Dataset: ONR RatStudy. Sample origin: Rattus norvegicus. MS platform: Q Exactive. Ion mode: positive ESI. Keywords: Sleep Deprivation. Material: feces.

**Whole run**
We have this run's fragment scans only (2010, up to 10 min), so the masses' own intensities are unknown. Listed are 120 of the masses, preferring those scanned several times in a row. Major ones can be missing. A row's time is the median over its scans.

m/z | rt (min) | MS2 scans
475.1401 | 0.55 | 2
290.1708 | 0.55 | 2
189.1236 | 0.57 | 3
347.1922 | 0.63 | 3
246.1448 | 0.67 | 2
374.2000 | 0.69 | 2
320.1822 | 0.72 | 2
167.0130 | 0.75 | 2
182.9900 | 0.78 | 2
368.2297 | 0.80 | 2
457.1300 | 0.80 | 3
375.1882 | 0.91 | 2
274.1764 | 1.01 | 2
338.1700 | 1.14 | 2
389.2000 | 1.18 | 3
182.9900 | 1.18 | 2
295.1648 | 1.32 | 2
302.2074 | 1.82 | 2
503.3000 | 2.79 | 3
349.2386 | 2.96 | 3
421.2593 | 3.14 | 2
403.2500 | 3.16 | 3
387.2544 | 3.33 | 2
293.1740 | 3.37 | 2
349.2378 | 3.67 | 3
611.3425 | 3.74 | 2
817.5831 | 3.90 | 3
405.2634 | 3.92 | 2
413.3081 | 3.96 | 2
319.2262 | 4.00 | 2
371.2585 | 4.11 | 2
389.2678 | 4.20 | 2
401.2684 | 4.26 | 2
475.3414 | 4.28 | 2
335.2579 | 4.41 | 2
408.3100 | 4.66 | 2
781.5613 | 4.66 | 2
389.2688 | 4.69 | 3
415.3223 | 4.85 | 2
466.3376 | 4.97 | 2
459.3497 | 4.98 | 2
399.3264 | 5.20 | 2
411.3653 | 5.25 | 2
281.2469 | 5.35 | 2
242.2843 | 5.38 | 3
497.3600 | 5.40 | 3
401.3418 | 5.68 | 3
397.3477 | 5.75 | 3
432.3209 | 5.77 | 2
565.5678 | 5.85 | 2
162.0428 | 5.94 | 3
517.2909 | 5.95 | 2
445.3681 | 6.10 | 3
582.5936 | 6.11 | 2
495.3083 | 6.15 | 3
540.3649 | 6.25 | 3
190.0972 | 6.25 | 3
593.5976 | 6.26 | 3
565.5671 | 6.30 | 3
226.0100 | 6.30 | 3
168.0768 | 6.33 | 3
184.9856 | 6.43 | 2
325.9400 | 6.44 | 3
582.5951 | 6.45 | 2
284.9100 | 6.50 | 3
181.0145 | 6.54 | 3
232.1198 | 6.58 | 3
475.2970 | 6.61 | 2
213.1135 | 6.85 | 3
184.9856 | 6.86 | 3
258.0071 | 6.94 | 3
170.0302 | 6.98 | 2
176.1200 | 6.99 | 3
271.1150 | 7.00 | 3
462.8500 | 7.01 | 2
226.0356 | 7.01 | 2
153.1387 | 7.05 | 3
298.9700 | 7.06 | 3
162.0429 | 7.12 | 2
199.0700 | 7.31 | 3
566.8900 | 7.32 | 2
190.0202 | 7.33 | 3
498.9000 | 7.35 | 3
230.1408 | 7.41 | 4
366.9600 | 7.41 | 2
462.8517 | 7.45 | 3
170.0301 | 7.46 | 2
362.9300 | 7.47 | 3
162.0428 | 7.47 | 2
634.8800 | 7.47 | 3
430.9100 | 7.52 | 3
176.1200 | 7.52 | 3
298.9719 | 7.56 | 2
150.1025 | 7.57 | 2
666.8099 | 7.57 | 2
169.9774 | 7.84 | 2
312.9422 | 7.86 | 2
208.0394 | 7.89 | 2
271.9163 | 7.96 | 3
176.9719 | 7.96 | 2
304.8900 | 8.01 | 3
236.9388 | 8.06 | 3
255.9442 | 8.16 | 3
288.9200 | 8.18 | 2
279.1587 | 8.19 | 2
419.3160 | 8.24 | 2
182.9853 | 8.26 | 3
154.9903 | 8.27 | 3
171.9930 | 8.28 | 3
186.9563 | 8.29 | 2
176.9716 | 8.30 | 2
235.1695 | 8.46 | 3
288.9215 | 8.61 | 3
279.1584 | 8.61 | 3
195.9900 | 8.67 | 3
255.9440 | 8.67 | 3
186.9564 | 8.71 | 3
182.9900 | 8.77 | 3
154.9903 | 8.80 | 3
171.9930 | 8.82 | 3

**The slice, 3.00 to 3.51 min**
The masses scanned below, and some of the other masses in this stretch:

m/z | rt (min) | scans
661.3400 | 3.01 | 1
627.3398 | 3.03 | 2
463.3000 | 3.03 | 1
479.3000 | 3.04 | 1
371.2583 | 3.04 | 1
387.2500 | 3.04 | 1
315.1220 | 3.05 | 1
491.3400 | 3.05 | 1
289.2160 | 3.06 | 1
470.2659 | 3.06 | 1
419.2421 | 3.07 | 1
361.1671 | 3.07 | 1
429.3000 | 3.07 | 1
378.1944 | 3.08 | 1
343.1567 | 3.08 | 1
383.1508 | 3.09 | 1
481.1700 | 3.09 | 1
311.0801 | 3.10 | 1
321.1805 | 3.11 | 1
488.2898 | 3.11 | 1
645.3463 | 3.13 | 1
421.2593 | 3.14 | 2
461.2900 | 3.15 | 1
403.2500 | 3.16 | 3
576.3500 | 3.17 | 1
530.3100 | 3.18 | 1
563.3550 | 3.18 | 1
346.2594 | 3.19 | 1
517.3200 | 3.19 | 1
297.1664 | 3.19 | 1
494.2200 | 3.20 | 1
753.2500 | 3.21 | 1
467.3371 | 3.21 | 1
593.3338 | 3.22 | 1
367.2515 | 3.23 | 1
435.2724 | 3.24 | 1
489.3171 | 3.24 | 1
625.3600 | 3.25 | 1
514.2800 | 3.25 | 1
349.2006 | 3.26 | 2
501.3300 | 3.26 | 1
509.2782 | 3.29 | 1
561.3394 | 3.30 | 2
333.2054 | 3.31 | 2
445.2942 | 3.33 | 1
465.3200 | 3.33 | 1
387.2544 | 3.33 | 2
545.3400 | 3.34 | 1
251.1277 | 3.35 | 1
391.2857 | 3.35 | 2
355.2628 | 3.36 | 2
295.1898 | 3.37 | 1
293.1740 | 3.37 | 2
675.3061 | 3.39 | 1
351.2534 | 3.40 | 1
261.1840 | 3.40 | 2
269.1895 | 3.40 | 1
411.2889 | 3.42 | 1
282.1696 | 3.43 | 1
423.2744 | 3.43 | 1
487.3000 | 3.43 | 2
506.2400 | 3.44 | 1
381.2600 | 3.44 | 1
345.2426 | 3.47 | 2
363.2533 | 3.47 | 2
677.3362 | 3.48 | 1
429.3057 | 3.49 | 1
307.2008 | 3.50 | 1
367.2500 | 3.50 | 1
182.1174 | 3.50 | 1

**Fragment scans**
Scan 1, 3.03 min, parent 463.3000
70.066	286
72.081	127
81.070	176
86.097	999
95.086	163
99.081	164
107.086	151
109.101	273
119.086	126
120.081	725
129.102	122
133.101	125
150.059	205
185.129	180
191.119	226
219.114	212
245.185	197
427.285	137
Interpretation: Ranked ion formulas (unconfirmed): C26H43N2O3S+, score 0.15. Low-mass fragments fit 133.101 C10H13+, 120.081 C8H10N+, 119.086 C9H11+, 109.101 C8H13+, 107.086 C8H11+, 95.086 C7H11+, 86.097 C5H12N+, 81.070 C6H9+, 72.081 C4H10N+, 70.066 C4H8N+.

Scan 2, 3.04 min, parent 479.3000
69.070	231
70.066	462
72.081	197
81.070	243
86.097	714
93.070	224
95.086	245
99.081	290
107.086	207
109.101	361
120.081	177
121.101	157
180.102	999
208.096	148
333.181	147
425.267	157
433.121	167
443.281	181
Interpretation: Precursor loses 2 H2O to 443.281, 3 H2O to 425.267. Low-mass fragments fit 121.101 C9H13+, 120.081 C8H10N+, 109.101 C8H13+, 107.086 C8H11+, 95.086 C7H11+, 93.070 C7H9+, 86.097 C5H12N+, 81.070 C6H9+, 72.081 C4H10N+, 70.066 C4H8N+, 69.070 C5H9+.

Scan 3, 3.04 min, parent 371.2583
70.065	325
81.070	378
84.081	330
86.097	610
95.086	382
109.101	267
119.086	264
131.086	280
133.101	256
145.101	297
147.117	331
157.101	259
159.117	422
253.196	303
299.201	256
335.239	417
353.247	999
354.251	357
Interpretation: Precursor loses H2O to 353.247, 2 H2O to 335.239. Low-mass fragments fit 159.117 C12H15+, 157.101 C12H13+, 147.117 C11H15+, 145.101 C11H13+, 133.101 C10H13+, 131.086 C10H11+, 119.086 C9H11+, 109.101 C8H13+, 95.086 C7H11+, 86.097 C5H12N+, 84.081 C5H10N+, 81.070 C6H9+, 70.065 C4H8N+.

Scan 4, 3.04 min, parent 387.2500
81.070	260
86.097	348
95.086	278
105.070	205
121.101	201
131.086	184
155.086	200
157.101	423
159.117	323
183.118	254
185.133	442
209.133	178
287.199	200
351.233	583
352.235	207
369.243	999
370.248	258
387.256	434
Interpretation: Low-mass fragments fit 159.117 C12H15+, 157.101 C12H13+, 155.086 C12H11+, 131.086 C10H11+, 121.101 C9H13+, 105.070 C8H9+, 95.086 C7H11+, 86.097 C5H12N+, 81.070 C6H9+.

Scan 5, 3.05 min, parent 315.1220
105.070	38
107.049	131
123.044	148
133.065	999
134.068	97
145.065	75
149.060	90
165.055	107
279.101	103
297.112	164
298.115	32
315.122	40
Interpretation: Ion C18H19O5+, likely [M+H]+ of C18H18O5; structure open. Class: Furanoid lignans.
Candidates for C18H18O5 [M+H]+, with the chance of each:
- 5-Hydroxyenterolactone, O=C1OCC(Cc2cccc(O)c2)C1Cc1cc(O)cc(O)c1 (26%)
- 4'-Hydroxyenterolactone, O=C1OCC(Cc2ccc(O)c(O)c2)C1Cc1cccc(O)c1 (10%)
- 4-Hydroxyenterolactone, O=C1OCC(Cc2cccc(O)c2)C1Cc1ccc(O)c(O)c1 (8%)
- 6'-Hydroxyenterolactone, O=C1OCC(Cc2cc(O)ccc2O)C1Cc1cccc(O)c1 (4%)
- 6-Hydroxyenterolactone, O=C1OCC(Cc2cccc(O)c2)C1Cc1cc(O)ccc1O (4%)
- something else (48%)
Assigned peaks:
- m/z 107.049 C7H7O+
- m/z 123.044 C7H7O2+ (C11H12O3 lost)
- m/z 133.065 C9H9O+ (C9H10O4 lost)
- m/z 145.065 C10H9O+ (C8H10O4 lost)
- m/z 149.060 C9H9O2+ (C9H10O3 lost)
- m/z 165.055 C9H9O3+ (C9H10O2 lost)
- m/z 279.101 C18H15O3+ (2 H2O lost)
- m/z 297.112 C18H17O4+ (H2O lost)
- m/z 315.122 C18H19O5+ precursor

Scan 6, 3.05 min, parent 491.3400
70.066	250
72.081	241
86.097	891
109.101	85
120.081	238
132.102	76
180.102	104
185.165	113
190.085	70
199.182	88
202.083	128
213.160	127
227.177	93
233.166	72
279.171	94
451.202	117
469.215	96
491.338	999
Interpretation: Low-mass fragments fit 132.102 C6H14NO2+, 120.081 C8H10N+, 109.101 C8H13+, 86.097 C5H12N+, 72.081 C4H10N+, 70.066 C4H8N+.

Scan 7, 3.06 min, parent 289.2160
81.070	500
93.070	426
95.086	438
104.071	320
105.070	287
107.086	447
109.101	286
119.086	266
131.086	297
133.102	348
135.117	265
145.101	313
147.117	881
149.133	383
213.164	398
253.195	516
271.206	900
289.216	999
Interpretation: Precursor loses H2O to 271.206, 2 H2O to 253.195. Low-mass fragments fit 149.133 C11H17+, 147.117 C11H15+, 145.101 C11H13+, 135.117 C10H15+, 133.102 C10H13+, 131.086 C10H11+, 119.086 C9H11+, 109.101 C8H13+, 107.086 C8H11+, 105.070 C8H9+, 95.086 C7H11+, 93.070 C7H9+, 81.070 C6H9+.

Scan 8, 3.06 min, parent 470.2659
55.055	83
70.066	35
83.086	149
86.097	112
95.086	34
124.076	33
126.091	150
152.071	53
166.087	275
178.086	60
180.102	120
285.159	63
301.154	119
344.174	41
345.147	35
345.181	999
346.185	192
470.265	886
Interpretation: Ranked ion formulas (unconfirmed): C26H36N3O5+, score 0.12. Low-mass fragments fit 86.097 C5H12N+, 83.086 C6H11+, 55.055 C4H7+.

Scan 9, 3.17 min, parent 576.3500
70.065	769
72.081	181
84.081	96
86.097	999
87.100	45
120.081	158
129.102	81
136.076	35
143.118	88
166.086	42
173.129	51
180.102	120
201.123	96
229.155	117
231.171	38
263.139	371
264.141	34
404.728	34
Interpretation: Ion C30H51NNaO8+, likely [M+Na]+ of C30H51NO8; structure open. This ion alone may not settle the call.
Assigned peaks:
- m/z 70.065 C4H8N+
- m/z 72.081 C4H10N+
- m/z 84.081 C5H10N+
- m/z 86.097 C5H12N+
- m/z 120.081 C8H10N+
- m/z 166.086 C9H12NO2+
- m/z 180.102 C10H14NO2+
- m/z 229.155 C14H22NaO+

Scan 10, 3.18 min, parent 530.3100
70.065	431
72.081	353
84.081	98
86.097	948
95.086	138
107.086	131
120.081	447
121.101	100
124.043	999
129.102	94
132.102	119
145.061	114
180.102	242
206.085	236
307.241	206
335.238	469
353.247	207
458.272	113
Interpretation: Low-mass fragments fit 121.101 C9H13+, 120.081 C8H10N+, 107.086 C8H11+, 95.086 C7H11+, 86.097 C5H12N+, 84.081 C5H10N+, 72.081 C4H10N+, 70.065 C4H8N+.

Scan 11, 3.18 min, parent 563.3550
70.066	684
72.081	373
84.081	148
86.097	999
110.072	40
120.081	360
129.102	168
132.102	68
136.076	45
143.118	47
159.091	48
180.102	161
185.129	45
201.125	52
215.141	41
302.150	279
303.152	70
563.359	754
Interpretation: Ranked ion formulas (unconfirmed): C27H51N2O10+, score 0.10. Low-mass fragments fit 120.081 C8H10N+, 86.097 C5H12N+, 84.081 C5H10N+, 72.081 C4H10N+, 70.066 C4H8N+.

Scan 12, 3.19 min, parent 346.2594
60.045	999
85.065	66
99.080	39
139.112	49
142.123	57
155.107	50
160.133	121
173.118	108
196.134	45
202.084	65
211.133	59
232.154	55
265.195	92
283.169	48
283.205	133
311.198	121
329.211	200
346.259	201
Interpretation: Tentative composition C18H36NO5+. This scan alone may not settle the call.
Assigned peaks:
- m/z 60.045 C2H6NO+
- m/z 85.065 C5H9O+
- m/z 139.112 C9H15O+
- m/z 142.123 C8H16NO+
- m/z 155.107 C9H15O2+ (C9H21NO3 lost)
- m/z 160.133 C8H18NO2+ (C10H18O3 lost)
- m/z 173.118 C9H17O3+ (C9H19NO2 lost)
- m/z 232.154 C11H22NO4+ (C7H14O lost)
- m/z 346.259 C18H36NO5+ precursor

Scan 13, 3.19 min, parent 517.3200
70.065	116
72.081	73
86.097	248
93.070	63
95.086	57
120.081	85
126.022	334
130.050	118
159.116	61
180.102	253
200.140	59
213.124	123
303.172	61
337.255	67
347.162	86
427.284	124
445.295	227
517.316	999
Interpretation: Precursor loses C6H12O6 to 337.255. Low-mass fragments fit 159.116 C12H15+, 130.050 C5H8NO3+, 120.081 C8H10N+, 95.086 C7H11+, 93.070 C7H9+, 86.097 C5H12N+, 72.081 C4H10N+, 70.065 C4H8N+.

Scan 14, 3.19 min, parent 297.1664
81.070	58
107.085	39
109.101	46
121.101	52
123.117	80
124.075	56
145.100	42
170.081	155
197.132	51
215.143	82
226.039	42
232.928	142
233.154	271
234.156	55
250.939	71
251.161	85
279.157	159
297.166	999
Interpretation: Tentative composition C14H26NaO5+. This scan alone may not settle the call.

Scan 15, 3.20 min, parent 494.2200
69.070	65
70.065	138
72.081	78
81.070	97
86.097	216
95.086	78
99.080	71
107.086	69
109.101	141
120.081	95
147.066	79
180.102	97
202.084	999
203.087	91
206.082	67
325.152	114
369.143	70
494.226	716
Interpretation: Ranked ion formulas (unconfirmed): C28H32NO7+, score 0.13; C21H36NO12+, score 0.12. Low-mass fragments fit 120.081 C8H10N+, 109.101 C8H13+, 107.086 C8H11+, 95.086 C7H11+, 86.097 C5H12N+, 81.070 C6H9+, 72.081 C4H10N+, 70.065 C4H8N+, 69.070 C5H9+.

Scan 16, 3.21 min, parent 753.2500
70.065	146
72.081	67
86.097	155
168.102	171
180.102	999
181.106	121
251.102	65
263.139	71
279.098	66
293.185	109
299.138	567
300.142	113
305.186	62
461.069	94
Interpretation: Low-mass fragments fit 86.097 C5H12N+, 72.081 C4H10N+, 70.065 C4H8N+.

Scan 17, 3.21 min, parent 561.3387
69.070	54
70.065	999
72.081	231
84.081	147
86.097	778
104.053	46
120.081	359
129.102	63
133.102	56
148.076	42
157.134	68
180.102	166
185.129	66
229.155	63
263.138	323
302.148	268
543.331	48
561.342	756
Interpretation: Ranked ion formulas (unconfirmed): C27H49N2O10+, score 0.48. Low-mass fragments fit 133.102 C10H13+, 120.081 C8H10N+, 86.097 C5H12N+, 84.081 C5H10N+, 72.081 C4H10N+, 70.065 C4H8N+, 69.070 C5H9+.

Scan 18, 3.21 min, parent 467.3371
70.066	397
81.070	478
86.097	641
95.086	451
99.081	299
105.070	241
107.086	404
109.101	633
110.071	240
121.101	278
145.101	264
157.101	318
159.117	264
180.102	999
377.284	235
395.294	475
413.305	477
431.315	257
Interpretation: Precursor loses 2 H2O to 431.315, 3 H2O to 413.305. Low-mass fragments fit 159.117 C12H15+, 157.101 C12H13+, 145.101 C11H13+, 121.101 C9H13+, 109.101 C8H13+, 107.086 C8H11+, 105.070 C8H9+, 95.086 C7H11+, 86.097 C5H12N+, 81.070 C6H9+, 70.066 C4H8N+.

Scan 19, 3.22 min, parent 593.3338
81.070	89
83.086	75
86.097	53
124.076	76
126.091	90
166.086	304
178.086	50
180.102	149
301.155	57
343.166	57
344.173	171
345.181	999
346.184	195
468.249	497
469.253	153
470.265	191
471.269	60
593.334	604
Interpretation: [M+H]+ of C33H44N4O6; best candidate, uncertain: Urobilinogen, CCC1=C(C)C(Cc2[nH]c(Cc3[nH]c(CC4NC(=O)C(C)=C4CC)c(C)c3CCC(=O)O)c(CCC(=O)O)c2C)NC1=O. Class: Tetrapyrroles and derivatives.
Candidates for C33H44N4O6 [M+H]+, with the chance of each:
- Urobilinogen, CCC1=C(C)C(Cc2[nH]c(Cc3[nH]c(CC4NC(=O)C(C)=C4CC)c(C)c3CCC(=O)O)c(CCC(=O)O)c2C)NC1=O (53%)
- something else (47%)
Assigned peaks:
- m/z 81.070 C6H9+
- m/z 83.086 C6H11+
- m/z 86.097 C5H12N+
- m/z 124.076 C7H10NO+
- m/z 126.091 C7H12NO+
- m/z 166.086 C9H12NO2+
- m/z 178.086 C10H12NO2+
- m/z 180.102 C10H14NO2+
- m/z 301.155 C17H21N2O3+
- m/z 343.166 C19H23N2O4+
- m/z 344.173 C19H24N2O4+•
- m/z 345.181 C19H25N2O4+
- m/z 468.249 C26H34N3O5+ (C7H11NO lost)
- m/z 470.265 C26H36N3O5+ (C7H9NO lost)
- m/z 593.334 C33H45N4O6+ precursor

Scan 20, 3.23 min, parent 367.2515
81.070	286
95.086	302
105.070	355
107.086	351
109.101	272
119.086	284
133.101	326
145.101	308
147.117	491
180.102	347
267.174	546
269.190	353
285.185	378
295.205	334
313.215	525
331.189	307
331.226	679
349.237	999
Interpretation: Ion C21H35O5+, likely [M+H]+ of C21H34O5; structure open. Class: Steroids and steroid derivatives.
Candidates for C21H34O5 [M+H]+, with the chance of each:
- Cortolone, CC12CCC(O)CC1CCC1C2C(=O)CC2(C)C1CCC2(O)C(O)CO (36%)
- CC12CC(=O)C3C(CCC4C(O)C(O)CCC43C)C1CCC2C(O)CO (in silico) (3%)
- something else (61%)
Assigned peaks:
- m/z 81.070 C6H9+
- m/z 95.086 C7H11+
- m/z 105.070 C8H9+
- m/z 107.086 C8H11+
- m/z 109.101 C8H13+
- m/z 119.086 C9H11+
- m/z 133.101 C10H13+
- m/z 145.101 C11H13+
- m/z 147.117 C11H15+
- m/z 267.174 C19H23O+
- m/z 269.190 C19H25O+
- m/z 285.185 C19H25O2+
- m/z 295.205 C21H27O+
- m/z 313.215 C21H29O2+ (3 H2O lost)
- m/z 331.226 C21H31O3+ (2 H2O lost)
- m/z 349.237 C21H33O4+ (H2O lost)

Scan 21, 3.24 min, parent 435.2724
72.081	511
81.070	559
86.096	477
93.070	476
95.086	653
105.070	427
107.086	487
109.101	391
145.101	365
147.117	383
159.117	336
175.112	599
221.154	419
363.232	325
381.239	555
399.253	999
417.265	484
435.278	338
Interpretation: Precursor loses 2 H2O to 399.253. Low-mass fragments fit 159.117 C12H15+, 147.117 C11H15+, 145.101 C11H13+, 109.101 C8H13+, 107.086 C8H11+, 105.070 C8H9+, 95.086 C7H11+, 93.070 C7H9+, 86.096 C5H12N+, 81.070 C6H9+, 72.081 C4H10N+.

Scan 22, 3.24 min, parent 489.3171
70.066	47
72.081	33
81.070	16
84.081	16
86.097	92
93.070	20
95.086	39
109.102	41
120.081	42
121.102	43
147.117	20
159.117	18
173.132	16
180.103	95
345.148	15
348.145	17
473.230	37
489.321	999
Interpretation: Ranked ion formulas (unconfirmed): C24H45N2O8+, score 0.12. Low-mass fragments fit 173.132 C13H17+, 159.117 C12H15+, 147.117 C11H15+, 121.102 C9H13+, 120.081 C8H10N+, 109.102 C8H13+, 95.086 C7H11+, 93.070 C7H9+, 86.097 C5H12N+, 84.081 C5H10N+, 81.070 C6H9+, 72.081 C4H10N+, 70.066 C4H8N+.

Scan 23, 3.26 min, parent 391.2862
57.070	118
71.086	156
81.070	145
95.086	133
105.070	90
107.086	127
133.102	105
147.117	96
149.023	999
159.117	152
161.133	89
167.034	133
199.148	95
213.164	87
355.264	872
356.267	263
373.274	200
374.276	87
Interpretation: Composition C24H39O4+; not identified further. Class: Steroids and steroid derivatives.
Assigned peaks:
- m/z 57.070 C4H9+
- m/z 71.086 C5H11+
- m/z 81.070 C6H9+
- m/z 95.086 C7H11+
- m/z 105.070 C8H9+
- m/z 107.086 C8H11+
- m/z 133.102 C10H13+
- m/z 147.117 C11H15+
- m/z 149.023 C8H5O3+
- m/z 159.117 C12H15+
- m/z 161.133 C12H17+
- m/z 167.034 C8H7O4+
- m/z 199.148 C15H19+ (C9H20O4 lost)
- m/z 213.164 C16H21+ (C8H18O4 lost)
- m/z 355.264 C24H35O2+ (2 H2O lost)
- m/z 373.274 C24H37O3+ (H2O lost)

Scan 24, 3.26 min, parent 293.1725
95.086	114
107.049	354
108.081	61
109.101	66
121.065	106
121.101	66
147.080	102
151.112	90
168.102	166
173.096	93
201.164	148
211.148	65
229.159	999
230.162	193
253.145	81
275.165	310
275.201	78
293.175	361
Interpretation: Tentative composition C17H25O4+.
Assigned peaks:
- m/z 95.086 C7H11+ (C10H14O4 lost)
- m/z 107.049 C7H7O+ (C10H18O3 lost)
- m/z 109.101 C8H13+ (C9H12O4 lost)
- m/z 121.065 C8H9O+ (C9H16O3 lost)
- m/z 121.101 C9H13+ (C8H12O4 lost)
- m/z 147.080 C10H11O+ (C7H14O3 lost)
- m/z 151.112 C10H15O+ (C7H10O3 lost)
- m/z 173.096 C12H13O+ (C5H12O3 lost)
- m/z 201.164 C15H21+ (C2H4O4 lost)
- m/z 211.148 C16H19+
- m/z 229.159 C16H21O+ (CH2O2 + H2O lost)
- m/z 253.145 C14H21O4+ (C3H4 lost)
- m/z 275.165 C17H23O3+ (H2O lost)
- m/z 293.175 C17H25O4+ precursor

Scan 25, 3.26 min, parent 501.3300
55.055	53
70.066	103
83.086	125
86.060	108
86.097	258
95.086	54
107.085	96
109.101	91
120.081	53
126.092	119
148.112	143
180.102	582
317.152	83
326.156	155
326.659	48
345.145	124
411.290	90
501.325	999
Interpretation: Low-mass fragments fit 148.112 C10H14N+, 120.081 C8H10N+, 109.101 C8H13+, 107.085 C8H11+, 95.086 C7H11+, 86.097 C5H12N+, 86.060 C4H8NO+, 83.086 C6H11+, 70.066 C4H8N+, 55.055 C4H7+.

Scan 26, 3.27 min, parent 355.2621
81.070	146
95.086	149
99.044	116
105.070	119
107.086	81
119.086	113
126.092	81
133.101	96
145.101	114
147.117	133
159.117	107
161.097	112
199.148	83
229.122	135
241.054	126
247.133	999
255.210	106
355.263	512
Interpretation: Composition C24H35O2+; not identified further.
Candidates for C24H38O4 [M+H-2H2O]+, with the chance of each:
- 12alpha-hydroxy-3-oxo-5beta-cholan-24-oate, CC(CCC(=O)O)C1CCC2C3CCC4CC(=O)CCC4(C)C3CC(O)C12C (7%)
- CC(CCC(=O)O)C1CCC2C3CC(=O)C4CC(O)CCC4(C)C3CCC12C (6%)
- something else (87%)
Assigned peaks:
- m/z 81.070 C6H9+
- m/z 95.086 C7H11+
- m/z 99.044 C5H7O2+
- m/z 105.070 C8H9+
- m/z 107.086 C8H11+
- m/z 119.086 C9H11+
- m/z 133.101 C10H13+
- m/z 145.101 C11H13+
- m/z 147.117 C11H15+
- m/z 159.117 C12H15+ (C12H20O2 lost)
- m/z 161.097 C11H13O+ (C13H22O lost)
- m/z 199.148 C15H19+ (C9H16O2 lost)
- m/z 229.122 C15H17O2+ (C9H18 lost)
- m/z 255.210 C19H27+ (C5H8O2 lost)
- m/z 355.263 C24H35O2+ precursor

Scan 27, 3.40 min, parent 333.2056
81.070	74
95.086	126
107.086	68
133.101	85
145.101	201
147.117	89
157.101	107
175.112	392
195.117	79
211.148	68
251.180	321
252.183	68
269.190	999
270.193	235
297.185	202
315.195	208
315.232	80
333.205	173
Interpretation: Composition C20H29O4+; not identified further. Class: Prenol lipids.
Assigned peaks:
- m/z 81.070 C6H9+
- m/z 95.086 C7H11+
- m/z 107.086 C8H11+
- m/z 133.101 C10H13+
- m/z 145.101 C11H13+ (C9H16O4 lost)
- m/z 147.117 C11H15+ (C9H14O4 lost)
- m/z 157.101 C12H13+ (C8H16O4 lost)
- m/z 175.112 C12H15O+ (C8H14O3 lost)
- m/z 211.148 C16H19+ (C4H10O4 lost)
- m/z 251.180 C19H23+
- m/z 269.190 C19H25O+ (CH2O2 + H2O lost)
- m/z 297.185 C20H25O2+ (2 H2O lost)
- m/z 315.195 C20H27O3+ (H2O lost)
- m/z 333.205 C20H29O4+ precursor

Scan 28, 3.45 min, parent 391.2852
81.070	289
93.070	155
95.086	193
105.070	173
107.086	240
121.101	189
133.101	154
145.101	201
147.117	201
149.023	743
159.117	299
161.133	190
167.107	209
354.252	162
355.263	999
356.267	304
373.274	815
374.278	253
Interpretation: Composition C24H39O4+; not identified further. Class: Steroids and steroid derivatives.
Assigned peaks:
- m/z 81.070 C6H9+
- m/z 93.070 C7H9+
- m/z 95.086 C7H11+
- m/z 105.070 C8H9+
- m/z 107.086 C8H11+
- m/z 121.101 C9H13+
- m/z 133.101 C10H13+
- m/z 145.101 C11H13+
- m/z 147.117 C11H15+
- m/z 149.023 C8H5O3+
- m/z 159.117 C12H15+
- m/z 161.133 C12H17+
- m/z 167.107 C10H15O2+
- m/z 355.263 C24H35O2+ (2 H2O lost)
- m/z 373.274 C24H37O3+ (H2O lost)

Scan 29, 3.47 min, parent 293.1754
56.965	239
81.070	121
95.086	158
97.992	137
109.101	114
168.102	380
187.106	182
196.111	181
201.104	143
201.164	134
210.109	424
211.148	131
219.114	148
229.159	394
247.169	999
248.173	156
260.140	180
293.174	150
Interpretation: Ion C17H25O4+, likely [M+H]+ of C17H24O4; structure open.
Candidates for C17H24O4 [M+H]+, with the chance of each:
- Aquilarabietic acid K, CC1(C(=O)O)CCCC2(C)C3CCC(=O)CC3C(=O)CC12 (18%)
- CC1(C(=O)O)CCCC2(C)C1CCC1=CC(=O)CCC12O (6%)
- CC1CC2OC(=O)C3(C)CCCC(C)(C23)C12CCC(=O)O2 (5%)
- something else (71%)
Assigned peaks:
- m/z 81.070 C6H9+
- m/z 95.086 C7H11+ (C10H14O4 lost)
- m/z 109.101 C8H13+ (C9H12O4 lost)
- m/z 201.164 C15H21+ (C2H4O4 lost)
- m/z 211.148 C16H19+
- m/z 229.159 C16H21O+ (CH2O2 + H2O lost)
- m/z 247.169 C16H23O2+ (CH2O2 lost)
- m/z 260.140 C16H20O3+•
- m/z 293.174 C17H25O4+ precursor

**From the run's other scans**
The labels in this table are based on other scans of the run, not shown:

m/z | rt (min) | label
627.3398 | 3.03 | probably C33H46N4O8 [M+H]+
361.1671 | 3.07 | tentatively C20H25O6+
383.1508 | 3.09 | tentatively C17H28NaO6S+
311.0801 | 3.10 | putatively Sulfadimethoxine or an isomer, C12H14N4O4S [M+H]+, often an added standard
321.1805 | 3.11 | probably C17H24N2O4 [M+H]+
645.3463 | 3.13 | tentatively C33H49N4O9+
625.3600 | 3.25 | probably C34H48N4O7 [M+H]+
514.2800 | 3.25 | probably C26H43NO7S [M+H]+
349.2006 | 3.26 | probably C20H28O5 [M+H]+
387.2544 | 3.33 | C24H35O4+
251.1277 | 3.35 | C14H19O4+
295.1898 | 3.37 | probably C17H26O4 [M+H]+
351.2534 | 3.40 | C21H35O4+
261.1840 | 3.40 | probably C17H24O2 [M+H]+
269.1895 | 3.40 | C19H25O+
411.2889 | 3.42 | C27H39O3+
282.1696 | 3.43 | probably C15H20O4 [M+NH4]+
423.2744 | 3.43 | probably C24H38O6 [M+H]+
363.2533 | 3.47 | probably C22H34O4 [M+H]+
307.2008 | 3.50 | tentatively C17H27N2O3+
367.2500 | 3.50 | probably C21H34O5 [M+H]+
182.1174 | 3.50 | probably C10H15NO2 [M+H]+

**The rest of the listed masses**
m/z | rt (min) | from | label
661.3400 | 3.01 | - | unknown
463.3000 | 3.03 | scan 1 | unknown
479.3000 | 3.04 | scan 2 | unknown
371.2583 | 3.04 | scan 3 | unknown
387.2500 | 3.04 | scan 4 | unknown
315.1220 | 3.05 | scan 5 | probably C18H18O5 [M+H]+
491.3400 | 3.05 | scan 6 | unknown
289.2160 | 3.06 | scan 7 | unknown
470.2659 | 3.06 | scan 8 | unknown
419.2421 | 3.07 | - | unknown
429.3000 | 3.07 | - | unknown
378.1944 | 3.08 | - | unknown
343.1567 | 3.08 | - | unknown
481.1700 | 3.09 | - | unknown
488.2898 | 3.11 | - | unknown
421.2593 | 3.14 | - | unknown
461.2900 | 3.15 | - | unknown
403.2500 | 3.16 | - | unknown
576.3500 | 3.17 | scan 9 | probably C30H51NO8 [M+Na]+
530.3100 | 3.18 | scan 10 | unknown
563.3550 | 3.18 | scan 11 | unknown
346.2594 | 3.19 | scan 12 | tentatively C18H36NO5+
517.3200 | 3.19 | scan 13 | unknown
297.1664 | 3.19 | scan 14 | tentatively C14H26NaO5+
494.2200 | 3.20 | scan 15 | unknown
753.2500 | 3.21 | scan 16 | unknown
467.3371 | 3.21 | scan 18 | unknown
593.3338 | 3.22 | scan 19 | tentatively Urobilinogen, C33H44N4O6 [M+H]+
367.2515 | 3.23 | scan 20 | probably C21H34O5 [M+H]+
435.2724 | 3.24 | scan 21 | unknown
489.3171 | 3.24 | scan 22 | unknown
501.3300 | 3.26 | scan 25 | unknown
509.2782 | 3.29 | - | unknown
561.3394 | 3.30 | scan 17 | unknown
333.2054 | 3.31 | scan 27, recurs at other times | C20H29O4+ (perhaps background, or a peak's tail)
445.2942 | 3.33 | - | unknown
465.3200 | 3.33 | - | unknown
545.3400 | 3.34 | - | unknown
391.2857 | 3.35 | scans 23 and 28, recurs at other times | C24H39O4+ (perhaps background, or a peak's tail)
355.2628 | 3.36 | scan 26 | C24H35O2+
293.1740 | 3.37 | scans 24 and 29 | probably C17H24O4 [M+H]+
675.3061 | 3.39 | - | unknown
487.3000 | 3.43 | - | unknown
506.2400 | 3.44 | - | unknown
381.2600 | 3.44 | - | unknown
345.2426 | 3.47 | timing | probably [M+H-H2O]+ of the molecule that gives 363.2533 (C22H34O4)
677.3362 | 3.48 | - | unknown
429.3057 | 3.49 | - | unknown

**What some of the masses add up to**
- At 3.47 min, 2 masses probably come from one molecule, C22H34O4: 363.2533 [M+H]+ and 345.2426 [M+H-H2O]+.